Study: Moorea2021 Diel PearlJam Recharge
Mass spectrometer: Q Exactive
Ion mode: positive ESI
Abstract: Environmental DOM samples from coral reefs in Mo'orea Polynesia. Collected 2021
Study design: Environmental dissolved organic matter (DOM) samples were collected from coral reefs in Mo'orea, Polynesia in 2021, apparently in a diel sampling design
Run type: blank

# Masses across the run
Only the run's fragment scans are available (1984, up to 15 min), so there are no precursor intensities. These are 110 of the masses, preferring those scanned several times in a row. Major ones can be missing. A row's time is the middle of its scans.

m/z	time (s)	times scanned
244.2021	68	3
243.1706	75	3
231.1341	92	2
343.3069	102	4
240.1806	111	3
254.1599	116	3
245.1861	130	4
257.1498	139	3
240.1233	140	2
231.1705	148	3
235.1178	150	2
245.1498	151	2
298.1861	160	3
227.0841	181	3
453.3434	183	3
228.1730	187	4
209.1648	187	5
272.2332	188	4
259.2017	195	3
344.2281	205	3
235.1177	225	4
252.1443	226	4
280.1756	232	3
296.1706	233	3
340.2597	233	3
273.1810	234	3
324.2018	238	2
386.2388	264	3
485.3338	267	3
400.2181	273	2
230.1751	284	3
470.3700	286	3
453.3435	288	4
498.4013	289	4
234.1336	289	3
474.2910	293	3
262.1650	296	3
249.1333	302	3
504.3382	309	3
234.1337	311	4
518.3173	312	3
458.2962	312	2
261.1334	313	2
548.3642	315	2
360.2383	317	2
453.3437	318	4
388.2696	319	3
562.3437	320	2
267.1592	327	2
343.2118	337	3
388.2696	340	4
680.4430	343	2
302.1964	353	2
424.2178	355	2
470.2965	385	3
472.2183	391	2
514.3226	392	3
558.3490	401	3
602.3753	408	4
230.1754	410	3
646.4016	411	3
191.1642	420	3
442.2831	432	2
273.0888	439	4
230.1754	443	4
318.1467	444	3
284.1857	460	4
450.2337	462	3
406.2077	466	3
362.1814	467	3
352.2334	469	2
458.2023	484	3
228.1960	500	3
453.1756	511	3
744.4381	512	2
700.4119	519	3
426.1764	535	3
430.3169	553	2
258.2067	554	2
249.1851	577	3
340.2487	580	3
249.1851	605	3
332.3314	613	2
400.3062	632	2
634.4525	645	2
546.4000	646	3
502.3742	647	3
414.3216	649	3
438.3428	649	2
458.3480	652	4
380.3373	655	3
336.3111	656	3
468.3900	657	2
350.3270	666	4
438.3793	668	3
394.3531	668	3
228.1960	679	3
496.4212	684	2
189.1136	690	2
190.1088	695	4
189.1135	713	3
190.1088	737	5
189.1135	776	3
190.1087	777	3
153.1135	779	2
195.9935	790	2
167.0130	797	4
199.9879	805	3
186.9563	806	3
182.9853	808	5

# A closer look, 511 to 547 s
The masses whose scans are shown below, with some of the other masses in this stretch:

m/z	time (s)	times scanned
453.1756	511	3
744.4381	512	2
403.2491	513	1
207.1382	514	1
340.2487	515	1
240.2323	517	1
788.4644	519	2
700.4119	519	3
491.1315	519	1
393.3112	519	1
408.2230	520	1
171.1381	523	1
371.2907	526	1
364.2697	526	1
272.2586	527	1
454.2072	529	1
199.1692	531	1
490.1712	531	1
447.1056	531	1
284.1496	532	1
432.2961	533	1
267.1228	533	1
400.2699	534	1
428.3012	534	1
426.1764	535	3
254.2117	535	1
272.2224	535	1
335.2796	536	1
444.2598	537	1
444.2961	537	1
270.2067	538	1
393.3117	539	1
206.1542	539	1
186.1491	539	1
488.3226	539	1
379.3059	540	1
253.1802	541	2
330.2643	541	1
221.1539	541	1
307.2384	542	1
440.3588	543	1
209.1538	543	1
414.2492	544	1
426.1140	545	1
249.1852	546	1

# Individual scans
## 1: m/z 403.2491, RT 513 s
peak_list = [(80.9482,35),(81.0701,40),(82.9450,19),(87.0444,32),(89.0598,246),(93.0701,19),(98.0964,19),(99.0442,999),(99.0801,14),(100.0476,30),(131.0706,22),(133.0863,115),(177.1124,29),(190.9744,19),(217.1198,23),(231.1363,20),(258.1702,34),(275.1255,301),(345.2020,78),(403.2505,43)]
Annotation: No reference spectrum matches. No formula scored well. Small ions: 133.0863 C6H13O3+, 99.0442 C5H7O2+, 89.0598 C4H9O2+.

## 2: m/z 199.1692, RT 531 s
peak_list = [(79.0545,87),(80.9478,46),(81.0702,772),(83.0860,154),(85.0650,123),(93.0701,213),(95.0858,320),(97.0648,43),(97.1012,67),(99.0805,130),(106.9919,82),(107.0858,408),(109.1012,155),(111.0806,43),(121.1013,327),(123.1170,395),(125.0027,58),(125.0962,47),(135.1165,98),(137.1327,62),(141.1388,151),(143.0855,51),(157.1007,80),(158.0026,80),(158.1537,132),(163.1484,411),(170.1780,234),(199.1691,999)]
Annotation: The ion is C12H23O2+.
Assigned peaks: 199.1691 C12H23O2+ precursor | 163.1484 C12H19+ | 137.1327 C10H17+ | 135.1165 C10H15+ | 125.0962 C8H13O+ | 123.1170 C9H15+ | 121.1013 C9H13+ | 111.0806 C7H11O+ | 109.1012 C8H13+ | 107.0858 C8H11+ | 99.0805 C6H11O+ | 97.1012 C7H13+ | 97.0648 C6H9O+ | 95.0858 C7H11+ | 93.0701 C7H9+ | 85.0650 C5H9O+ | 83.0860 C6H11+ | 81.0702 C6H9+ | 79.0545 C6H7+

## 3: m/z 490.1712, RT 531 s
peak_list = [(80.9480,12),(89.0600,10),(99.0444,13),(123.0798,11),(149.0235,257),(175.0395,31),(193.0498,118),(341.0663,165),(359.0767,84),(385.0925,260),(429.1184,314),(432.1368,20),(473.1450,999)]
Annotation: C24H28NO10+; most likely C24H24O10 as [M+NH4]+. No structure assigned. Likely class: Carboxylic acids and derivatives.
Chance of each structure for C24H24O10 [M+NH4]+: O=C1OCCOCCOC(=O)c2ccc(cc2)C(=O)OCCOCCOC(=O)c2ccc1cc2 (22%) | O=C1OCCOCCOC(=O)c2cccc(c2)C(=O)OCCOCCOC(=O)c2cccc1c2 (13%) | O=C1OCCOCCOC(=O)c2ccccc2C(=O)OCCOCCOC(=O)c2ccccc21 (5%) | none of these (60%)
Assigned peaks: 473.1450 C24H25O10+ | 429.1184 C22H21O9+ | 385.0925 C20H17O8+ | 359.0767 C18H15O8+ | 341.0663 C18H13O7+ | 193.0498 C10H9O4+ | 149.0235 C8H5O3+

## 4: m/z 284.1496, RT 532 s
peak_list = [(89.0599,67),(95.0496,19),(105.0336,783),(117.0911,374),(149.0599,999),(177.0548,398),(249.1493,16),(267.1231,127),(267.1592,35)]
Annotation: The ion is C14H22NO5+.
Assigned peaks: 267.1231 C14H19O5+ | 149.0599 C9H9O2+ | 117.0911 C6H13O2+ | 105.0336 C7H5O+ | 89.0599 C4H9O2+

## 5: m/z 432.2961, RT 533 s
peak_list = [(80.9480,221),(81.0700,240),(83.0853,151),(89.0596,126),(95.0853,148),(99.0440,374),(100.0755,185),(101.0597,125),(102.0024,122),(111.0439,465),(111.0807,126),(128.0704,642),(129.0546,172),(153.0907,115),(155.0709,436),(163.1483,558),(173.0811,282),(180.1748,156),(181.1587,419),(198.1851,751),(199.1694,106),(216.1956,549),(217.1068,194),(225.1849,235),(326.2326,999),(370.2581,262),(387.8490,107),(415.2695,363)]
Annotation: The ion is C22H42NO7+.
Assigned peaks: 415.2695 C22H39O7+ | 370.2581 C20H36NO5+ | 326.2326 C18H32NO4+ | 225.1849 C14H25O2+ | 217.1068 C10H17O5+ | 216.1956 C12H26NO2+ | 199.1694 C12H23O2+ | 198.1851 C12H24NO+ | 181.1587 C12H21O+ | 180.1748 C12H22N+ | 173.0811 C8H13O4+ | 163.1483 C12H19+ | 155.0709 C8H11O3+ | 153.0907 C9H13O2+ | 129.0546 C6H9O3+ | 111.0807 C7H11O+ | 111.0439 C6H7O2+ | 101.0597 C5H9O2+ | 99.0440 C5H7O2+ | 95.0853 C7H11+ | 89.0596 C4H9O2+ | 83.0853 C6H11+ | 81.0700 C6H9+

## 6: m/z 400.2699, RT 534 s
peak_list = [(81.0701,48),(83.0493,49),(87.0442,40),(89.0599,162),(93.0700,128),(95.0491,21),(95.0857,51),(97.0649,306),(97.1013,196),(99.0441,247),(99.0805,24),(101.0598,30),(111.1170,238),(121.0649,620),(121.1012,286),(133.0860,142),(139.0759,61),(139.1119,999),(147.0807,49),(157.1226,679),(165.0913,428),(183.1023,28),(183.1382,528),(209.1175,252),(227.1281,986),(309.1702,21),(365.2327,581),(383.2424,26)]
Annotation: C21H38NO6+; most likely C21H34O6 as [M+NH4]+. No structure assigned.
Assigned peaks: 365.2327 C21H33O5+ | 227.1281 C12H19O4+ | 209.1175 C12H17O3+ | 183.1382 C11H19O2+ | 165.0913 C10H13O2+ | 157.1226 C9H17O2+ | 147.0807 C10H11O+ | 139.1119 C9H15O+ | 139.0759 C8H11O2+ | 121.1012 C9H13+ | 121.0649 C8H9O+ | 111.1170 C8H15+ | 99.0441 C5H7O2+ | 97.1013 C7H13+ | 97.0649 C6H9O+ | 95.0857 C7H11+ | 93.0700 C7H9+ | 87.0442 C4H7O2+ | 83.0493 C5H7O+ | 81.0701 C6H9+

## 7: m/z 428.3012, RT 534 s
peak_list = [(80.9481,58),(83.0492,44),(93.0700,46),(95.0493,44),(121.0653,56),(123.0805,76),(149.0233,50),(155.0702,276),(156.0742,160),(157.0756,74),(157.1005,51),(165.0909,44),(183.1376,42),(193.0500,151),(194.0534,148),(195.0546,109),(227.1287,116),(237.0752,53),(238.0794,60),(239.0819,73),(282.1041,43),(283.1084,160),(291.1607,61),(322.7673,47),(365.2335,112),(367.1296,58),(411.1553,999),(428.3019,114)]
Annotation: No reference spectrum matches. No formula scored well. Small ions: 123.0805 C8H11O+, 121.0653 C8H9O+.

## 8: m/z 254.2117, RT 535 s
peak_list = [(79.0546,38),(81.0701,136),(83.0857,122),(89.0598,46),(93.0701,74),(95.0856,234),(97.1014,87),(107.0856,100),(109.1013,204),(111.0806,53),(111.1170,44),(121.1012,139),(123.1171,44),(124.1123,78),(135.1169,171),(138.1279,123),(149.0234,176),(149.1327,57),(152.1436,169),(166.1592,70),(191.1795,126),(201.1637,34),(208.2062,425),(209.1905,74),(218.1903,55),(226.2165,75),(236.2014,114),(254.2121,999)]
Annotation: The ion is C15H28NO2+.
Assigned peaks: 254.2121 C15H28NO2+ precursor | 236.2014 C15H26NO+ | 226.2165 C14H28NO+ | 218.1903 C15H24N+ | 209.1905 C14H25O+ | 208.2062 C14H26N+ | 201.1637 C15H21+ | 191.1795 C14H23+ | 166.1592 C11H20N+ | 152.1436 C10H18N+ | 149.1327 C11H17+ | 138.1279 C9H16N+ | 135.1169 C10H15+ | 124.1123 C8H14N+ | 123.1171 C9H15+ | 121.1012 C9H13+ | 111.1170 C8H15+ | 111.0806 C7H11O+ | 109.1013 C8H13+ | 107.0856 C8H11+ | 97.1014 C7H13+ | 95.0856 C7H11+ | 93.0701 C7H9+ | 83.0857 C6H11+ | 81.0701 C6H9+ | 79.0546 C6H7+

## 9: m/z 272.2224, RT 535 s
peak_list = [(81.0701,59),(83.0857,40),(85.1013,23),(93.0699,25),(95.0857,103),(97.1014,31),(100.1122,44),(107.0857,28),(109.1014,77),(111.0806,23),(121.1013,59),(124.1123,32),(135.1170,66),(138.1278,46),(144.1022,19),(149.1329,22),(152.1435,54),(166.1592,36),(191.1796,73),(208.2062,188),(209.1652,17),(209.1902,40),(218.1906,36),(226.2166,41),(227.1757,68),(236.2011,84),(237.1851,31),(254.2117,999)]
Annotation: C15H30NO3+; most likely C15H29NO3 as [M+H]+. No structure assigned.
Chance of each structure for C15H29NO3 [M+H]+: 15-amino-15-oxopentadecanoic acid, NC(=O)CCCCCCCCCCCCCC(=O)O (in silico) (16%) | none of these (84%)
Assigned peaks: 254.2117 C15H28NO2+ | 236.2011 C15H26NO+ | 226.2166 C14H28NO+ | 209.1902 C14H25O+ | 208.2062 C14H26N+ | 191.1796 C14H23+ | 152.1435 C10H18N+ | 138.1278 C9H16N+ | 135.1170 C10H15+ | 121.1013 C9H13+ | 109.1014 C8H13+ | 100.1122 C6H14N+ | 95.0857 C7H11+ | 83.0857 C6H11+ | 81.0701 C6H9+

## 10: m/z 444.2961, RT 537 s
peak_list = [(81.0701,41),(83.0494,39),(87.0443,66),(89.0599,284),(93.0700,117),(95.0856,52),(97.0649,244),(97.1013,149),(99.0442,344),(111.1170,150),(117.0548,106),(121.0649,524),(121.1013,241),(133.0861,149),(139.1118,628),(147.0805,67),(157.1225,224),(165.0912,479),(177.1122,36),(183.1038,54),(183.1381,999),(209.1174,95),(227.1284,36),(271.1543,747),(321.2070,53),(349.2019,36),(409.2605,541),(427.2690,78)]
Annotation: C23H42NO7+; most likely C23H38O7 as [M+NH4]+. No structure assigned.
Assigned peaks: 427.2690 C23H39O7+ | 409.2605 C23H37O6+ | 271.1543 C14H23O5+ | 209.1174 C12H17O3+ | 183.1381 C11H19O2+ | 165.0912 C10H13O2+ | 157.1225 C9H17O2+ | 147.0805 C10H11O+ | 139.1118 C9H15O+ | 133.0861 C6H13O3+ | 121.1013 C9H13+ | 121.0649 C8H9O+ | 117.0548 C5H9O3+ | 111.1170 C8H15+ | 99.0442 C5H7O2+ | 97.1013 C7H13+ | 97.0649 C6H9O+ | 95.0856 C7H11+ | 93.0700 C7H9+ | 89.0599 C4H9O2+ | 87.0443 C4H7O2+ | 81.0701 C6H9+

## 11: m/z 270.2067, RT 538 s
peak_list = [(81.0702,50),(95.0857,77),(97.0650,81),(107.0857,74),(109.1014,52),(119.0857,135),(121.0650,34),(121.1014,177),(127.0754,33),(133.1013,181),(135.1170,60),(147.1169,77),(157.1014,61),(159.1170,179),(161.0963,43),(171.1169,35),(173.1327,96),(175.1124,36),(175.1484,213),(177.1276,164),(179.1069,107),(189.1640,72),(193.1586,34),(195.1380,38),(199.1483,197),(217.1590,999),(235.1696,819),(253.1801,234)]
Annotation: C15H28NO3+; most likely C15H24O3 as [M+NH4]+. No structure assigned.
Assigned peaks: 253.1801 C15H25O3+ | 235.1696 C15H23O2+ | 217.1590 C15H21O+ | 199.1483 C15H19+ | 189.1640 C14H21+ | 177.1276 C12H17O+ | 175.1484 C13H19+ | 173.1327 C13H17+ | 159.1170 C12H15+ | 157.1014 C12H13+ | 147.1169 C11H15+ | 135.1170 C10H15+ | 133.1013 C10H13+ | 121.1014 C9H13+ | 119.0857 C9H11+ | 109.1014 C8H13+ | 107.0857 C8H11+ | 97.0650 C6H9O+ | 95.0857 C7H11+ | 81.0702 C6H9+

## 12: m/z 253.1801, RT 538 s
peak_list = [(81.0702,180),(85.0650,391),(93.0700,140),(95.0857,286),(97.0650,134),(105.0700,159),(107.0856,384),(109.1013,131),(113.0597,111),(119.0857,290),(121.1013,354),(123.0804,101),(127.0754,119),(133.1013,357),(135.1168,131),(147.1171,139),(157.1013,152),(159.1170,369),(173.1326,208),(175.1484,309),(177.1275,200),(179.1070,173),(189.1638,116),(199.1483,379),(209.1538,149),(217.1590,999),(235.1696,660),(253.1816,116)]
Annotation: Appears at about the same time as scan 11, and the two masses fit one molecule, C15H24O3, as [M+NH4]+ there and [M+H]+ here. The ion is then C15H25O3+.
Assigned peaks: 253.1816 C15H25O3+ precursor | 235.1696 C15H23O2+ | 217.1590 C15H21O+ | 209.1538 C13H21O2+ | 199.1483 C15H19+ | 189.1638 C14H21+ | 179.1070 C11H15O2+ | 177.1275 C12H17O+ | 175.1484 C13H19+ | 173.1326 C13H17+ | 159.1170 C12H15+ | 157.1013 C12H13+ | 147.1171 C11H15+ | 135.1168 C10H15+ | 133.1013 C10H13+ | 127.0754 C7H11O2+ | 123.0804 C8H11O+ | 121.1013 C9H13+ | 119.0857 C9H11+ | 113.0597 C6H9O2+ | 109.1013 C8H13+ | 107.0856 C8H11+ | 105.0700 C8H9+ | 97.0650 C6H9O+ | 95.0857 C7H11+ | 93.0700 C7H9+ | 85.0650 C5H9O+ | 81.0702 C6H9+

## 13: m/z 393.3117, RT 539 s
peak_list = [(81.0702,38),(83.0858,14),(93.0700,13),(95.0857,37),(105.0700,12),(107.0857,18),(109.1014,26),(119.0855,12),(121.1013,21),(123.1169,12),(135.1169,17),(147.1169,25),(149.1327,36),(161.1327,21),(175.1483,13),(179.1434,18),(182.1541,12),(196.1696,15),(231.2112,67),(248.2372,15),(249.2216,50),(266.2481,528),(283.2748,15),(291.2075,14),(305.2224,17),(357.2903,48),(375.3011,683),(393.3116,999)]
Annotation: The ion is C23H41N2O3+.
Assigned peaks: 393.3116 C23H41N2O3+ precursor | 375.3011 C23H39N2O2+ | 357.2903 C23H37N2O+ | 266.2481 C17H32NO+ | 249.2216 C17H29O+ | 231.2112 C17H27+ | 149.1327 C11H17+ | 95.0857 C7H11+ | 81.0702 C6H9+

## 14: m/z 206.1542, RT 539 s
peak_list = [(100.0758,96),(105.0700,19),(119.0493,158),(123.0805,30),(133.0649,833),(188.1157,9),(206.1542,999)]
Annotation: C13H20NO+; most likely C13H19NO as [M+H]+. No structure assigned. Likely class: Benzene and substituted derivatives.
Assigned peaks: 206.1542 C13H20NO+ precursor | 133.0649 C9H9O+ | 119.0493 C8H7O+ | 100.0758 C5H10NO+

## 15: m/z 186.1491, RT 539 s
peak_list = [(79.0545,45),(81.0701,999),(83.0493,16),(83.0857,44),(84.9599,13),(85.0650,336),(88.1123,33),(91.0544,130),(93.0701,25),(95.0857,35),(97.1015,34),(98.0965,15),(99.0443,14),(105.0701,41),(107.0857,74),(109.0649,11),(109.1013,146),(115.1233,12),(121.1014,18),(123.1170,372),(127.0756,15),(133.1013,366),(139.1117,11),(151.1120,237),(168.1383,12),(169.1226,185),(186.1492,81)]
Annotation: The ion is C10H20NO2+.
Assigned peaks: 186.1492 C10H20NO2+ precursor | 169.1226 C10H17O2+ | 151.1120 C10H15O+ | 133.1013 C10H13+ | 123.1170 C9H15+ | 109.1013 C8H13+ | 107.0857 C8H11+ | 105.0701 C8H9+ | 91.0544 C7H7+ | 85.0650 C5H9O+ | 83.0857 C6H11+ | 81.0701 C6H9+ | 79.0545 C6H7+

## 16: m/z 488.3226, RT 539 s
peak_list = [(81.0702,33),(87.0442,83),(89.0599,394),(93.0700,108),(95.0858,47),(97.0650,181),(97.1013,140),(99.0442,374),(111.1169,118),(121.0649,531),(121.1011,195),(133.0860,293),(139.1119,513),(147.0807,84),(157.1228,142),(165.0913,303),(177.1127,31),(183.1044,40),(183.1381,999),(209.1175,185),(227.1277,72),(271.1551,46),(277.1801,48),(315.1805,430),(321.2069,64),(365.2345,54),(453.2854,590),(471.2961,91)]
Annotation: C25H46NO8+; most likely C25H42O8 as [M+NH4]+. No structure assigned.
Assigned peaks: 471.2961 C25H43O8+ | 453.2854 C25H41O7+ | 315.1805 C16H27O6+ | 271.1551 C14H23O5+ | 227.1277 C12H19O4+ | 209.1175 C12H17O3+ | 183.1381 C11H19O2+ | 165.0913 C10H13O2+ | 157.1228 C9H17O2+ | 147.0807 C10H11O+ | 139.1119 C9H15O+ | 133.0860 C6H13O3+ | 121.1011 C9H13+ | 121.0649 C8H9O+ | 111.1169 C8H15+ | 99.0442 C5H7O2+ | 97.1013 C7H13+ | 97.0650 C6H9O+ | 95.0858 C7H11+ | 93.0700 C7H9+ | 89.0599 C4H9O2+ | 87.0442 C4H7O2+

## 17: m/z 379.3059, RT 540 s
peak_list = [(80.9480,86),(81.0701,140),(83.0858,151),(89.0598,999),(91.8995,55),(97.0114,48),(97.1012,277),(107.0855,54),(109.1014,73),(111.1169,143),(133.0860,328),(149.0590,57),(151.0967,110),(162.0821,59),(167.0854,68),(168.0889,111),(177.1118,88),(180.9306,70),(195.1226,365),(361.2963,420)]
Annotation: C20H43O6+; most likely C20H42O6 as [M+H]+. No structure assigned.
Chance of each structure for C20H42O6 [M+H]+: OCCCCCCCCCCCCOCCOCCOCCOCCO (24%) | none of these (76%)
Assigned peaks: 361.2963 C20H41O5+ | 195.1226 C8H19O5+ | 177.1118 C8H17O4+ | 151.0967 C6H15O4+ | 133.0860 C6H13O3+ | 111.1169 C8H15+ | 109.1014 C8H13+ | 107.0855 C8H11+ | 97.1012 C7H13+ | 89.0598 C4H9O2+ | 83.0858 C6H11+ | 81.0701 C6H9+

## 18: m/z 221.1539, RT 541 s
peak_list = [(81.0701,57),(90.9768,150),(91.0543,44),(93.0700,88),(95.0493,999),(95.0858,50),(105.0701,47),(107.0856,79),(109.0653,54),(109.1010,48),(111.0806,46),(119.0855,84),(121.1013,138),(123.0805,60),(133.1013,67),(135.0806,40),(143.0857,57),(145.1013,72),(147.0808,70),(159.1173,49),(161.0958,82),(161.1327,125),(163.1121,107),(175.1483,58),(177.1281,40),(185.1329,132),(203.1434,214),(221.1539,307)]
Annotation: The ion is C14H21O2+.
Assigned peaks: 221.1539 C14H21O2+ precursor | 203.1434 C14H19O+ | 185.1329 C14H17+ | 177.1281 C12H17O+ | 175.1483 C13H19+ | 163.1121 C11H15O+ | 161.1327 C12H17+ | 161.0958 C11H13O+ | 159.1173 C12H15+ | 147.0808 C10H11O+ | 145.1013 C11H13+ | 143.0857 C11H11+ | 133.1013 C10H13+ | 123.0805 C8H11O+ | 121.1013 C9H13+ | 119.0855 C9H11+ | 111.0806 C7H11O+ | 109.1010 C8H13+ | 109.0653 C7H9O+ | 107.0856 C8H11+ | 105.0701 C8H9+ | 95.0858 C7H11+ | 95.0493 C6H7O+ | 93.0700 C7H9+ | 91.0543 C7H7+ | 81.0701 C6H9+

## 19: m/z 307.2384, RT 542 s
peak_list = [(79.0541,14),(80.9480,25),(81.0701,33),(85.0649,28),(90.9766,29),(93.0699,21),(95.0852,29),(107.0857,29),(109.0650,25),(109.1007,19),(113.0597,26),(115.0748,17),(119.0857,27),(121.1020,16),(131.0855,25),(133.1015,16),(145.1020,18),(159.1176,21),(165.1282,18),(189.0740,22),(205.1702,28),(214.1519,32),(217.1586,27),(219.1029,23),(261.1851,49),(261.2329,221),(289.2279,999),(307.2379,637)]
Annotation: The ion is C18H31N2O2+.
Assigned peaks: 307.2379 C18H31N2O2+ precursor | 289.2279 C18H29N2O+ | 261.2329 C17H29N2+ | 261.1851 C17H25O2+

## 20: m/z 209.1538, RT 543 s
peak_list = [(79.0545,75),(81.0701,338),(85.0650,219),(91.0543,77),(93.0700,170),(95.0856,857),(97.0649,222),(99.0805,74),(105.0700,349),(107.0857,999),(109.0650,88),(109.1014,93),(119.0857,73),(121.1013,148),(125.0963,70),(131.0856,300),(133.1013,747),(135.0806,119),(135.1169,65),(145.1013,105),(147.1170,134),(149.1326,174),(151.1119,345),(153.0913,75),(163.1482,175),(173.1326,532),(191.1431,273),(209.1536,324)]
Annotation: The ion is C13H21O2+.
Assigned peaks: 209.1536 C13H21O2+ precursor | 191.1431 C13H19O+ | 173.1326 C13H17+ | 163.1482 C12H19+ | 153.0913 C9H13O2+ | 151.1119 C10H15O+ | 149.1326 C11H17+ | 147.1170 C11H15+ | 145.1013 C11H13+ | 135.1169 C10H15+ | 135.0806 C9H11O+ | 133.1013 C10H13+ | 131.0856 C10H11+ | 125.0963 C8H13O+ | 121.1013 C9H13+ | 119.0857 C9H11+ | 109.1014 C8H13+ | 109.0650 C7H9O+ | 107.0857 C8H11+ | 105.0700 C8H9+ | 99.0805 C6H11O+ | 97.0649 C6H9O+ | 95.0856 C7H11+ | 93.0700 C7H9+ | 91.0543 C7H7+ | 85.0650 C5H9O+ | 81.0701 C6H9+ | 79.0545 C6H7+

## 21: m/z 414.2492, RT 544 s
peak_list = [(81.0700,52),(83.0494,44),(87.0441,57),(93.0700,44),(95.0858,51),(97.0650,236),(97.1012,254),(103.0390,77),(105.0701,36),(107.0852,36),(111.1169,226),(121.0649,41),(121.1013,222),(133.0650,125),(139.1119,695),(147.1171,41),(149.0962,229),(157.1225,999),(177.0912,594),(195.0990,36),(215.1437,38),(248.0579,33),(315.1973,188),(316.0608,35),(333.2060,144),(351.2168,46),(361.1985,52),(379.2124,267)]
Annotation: C21H36NO7+; most likely C21H32O7 as [M+NH4]+. No structure assigned.
Assigned peaks: 379.2124 C21H31O6+ | 351.2168 C20H31O5+ | 333.2060 C20H29O4+ | 177.0912 C11H13O2+ | 157.1225 C9H17O2+ | 149.0962 C10H13O+ | 147.1171 C11H15+ | 139.1119 C9H15O+ | 133.0650 C9H9O+ | 121.1013 C9H13+ | 121.0649 C8H9O+ | 111.1169 C8H15+ | 103.0390 C4H7O3+ | 97.1012 C7H13+ | 97.0650 C6H9O+ | 95.0858 C7H11+ | 93.0700 C7H9+ | 87.0441 C4H7O2+ | 83.0494 C5H7O+ | 81.0700 C6H9+

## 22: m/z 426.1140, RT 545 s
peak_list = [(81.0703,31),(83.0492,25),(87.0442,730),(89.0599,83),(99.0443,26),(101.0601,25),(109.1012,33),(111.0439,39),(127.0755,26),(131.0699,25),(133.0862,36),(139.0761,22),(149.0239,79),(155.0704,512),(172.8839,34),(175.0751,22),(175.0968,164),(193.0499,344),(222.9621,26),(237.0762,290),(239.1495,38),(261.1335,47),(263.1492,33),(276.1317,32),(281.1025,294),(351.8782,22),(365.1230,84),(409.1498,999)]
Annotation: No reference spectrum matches. No formula scored well. Small ions: 155.0704 C8H11O3+, 89.0599 C4H9O2+, 87.0442 C4H7O2+.

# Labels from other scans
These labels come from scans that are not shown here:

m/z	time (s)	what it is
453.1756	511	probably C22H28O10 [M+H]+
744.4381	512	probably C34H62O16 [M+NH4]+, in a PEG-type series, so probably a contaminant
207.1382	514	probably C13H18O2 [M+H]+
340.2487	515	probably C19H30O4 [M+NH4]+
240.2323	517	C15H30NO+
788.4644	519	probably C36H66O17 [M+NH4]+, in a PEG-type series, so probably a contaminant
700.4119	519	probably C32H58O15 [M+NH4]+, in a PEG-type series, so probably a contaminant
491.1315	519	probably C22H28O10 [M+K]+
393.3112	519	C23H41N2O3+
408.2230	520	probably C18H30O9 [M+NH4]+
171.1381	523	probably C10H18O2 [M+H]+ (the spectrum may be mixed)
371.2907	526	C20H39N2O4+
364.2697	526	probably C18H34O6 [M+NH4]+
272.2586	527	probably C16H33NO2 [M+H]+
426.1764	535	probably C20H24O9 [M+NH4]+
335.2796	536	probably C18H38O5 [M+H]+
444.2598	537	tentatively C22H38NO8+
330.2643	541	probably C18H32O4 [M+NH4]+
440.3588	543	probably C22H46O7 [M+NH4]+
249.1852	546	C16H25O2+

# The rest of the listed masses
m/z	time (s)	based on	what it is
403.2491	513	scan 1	no label
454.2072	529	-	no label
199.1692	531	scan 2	C12H23O2+
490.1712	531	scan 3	probably C24H24O10 [M+NH4]+
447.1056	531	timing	probably [M+K]+ of the molecule that gives 426.1764 (C20H24O9)
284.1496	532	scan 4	C14H22NO5+
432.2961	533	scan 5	C22H42NO7+
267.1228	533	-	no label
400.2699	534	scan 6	probably C21H34O6 [M+NH4]+
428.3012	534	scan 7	no label
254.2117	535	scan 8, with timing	probably [M+H-H2O]+ of the molecule that gives 272.2224 (C15H29NO3)
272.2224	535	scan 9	probably C15H29NO3 [M+H]+
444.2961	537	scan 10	probably C23H38O7 [M+NH4]+
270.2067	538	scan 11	probably C15H24O3 [M+NH4]+
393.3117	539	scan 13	C23H41N2O3+
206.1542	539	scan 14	probably C13H19NO [M+H]+
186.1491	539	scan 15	C10H20NO2+
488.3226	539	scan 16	probably C25H42O8 [M+NH4]+
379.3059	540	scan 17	probably C20H42O6 [M+H]+
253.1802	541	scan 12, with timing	probably [M+H]+ of the molecule that gives 270.2067 (C15H24O3)
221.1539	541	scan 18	C14H21O2+
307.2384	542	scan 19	C18H31N2O2+
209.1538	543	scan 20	C13H21O2+
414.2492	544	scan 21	probably C21H32O7 [M+NH4]+
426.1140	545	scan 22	no label

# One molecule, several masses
- At 535 s, 2 masses probably come from one molecule, C20H24O9: 426.1764 [M+NH4]+ and 447.1056 [M+K]+.
- At 535 s, 2 masses probably come from one molecule, C15H29NO3: 272.2224 [M+H]+ and 254.2117 [M+H-H2O]+.
- At 538 s, 2 masses probably come from one molecule, C15H24O3: 270.2067 [M+NH4]+ and 253.1802 [M+H]+.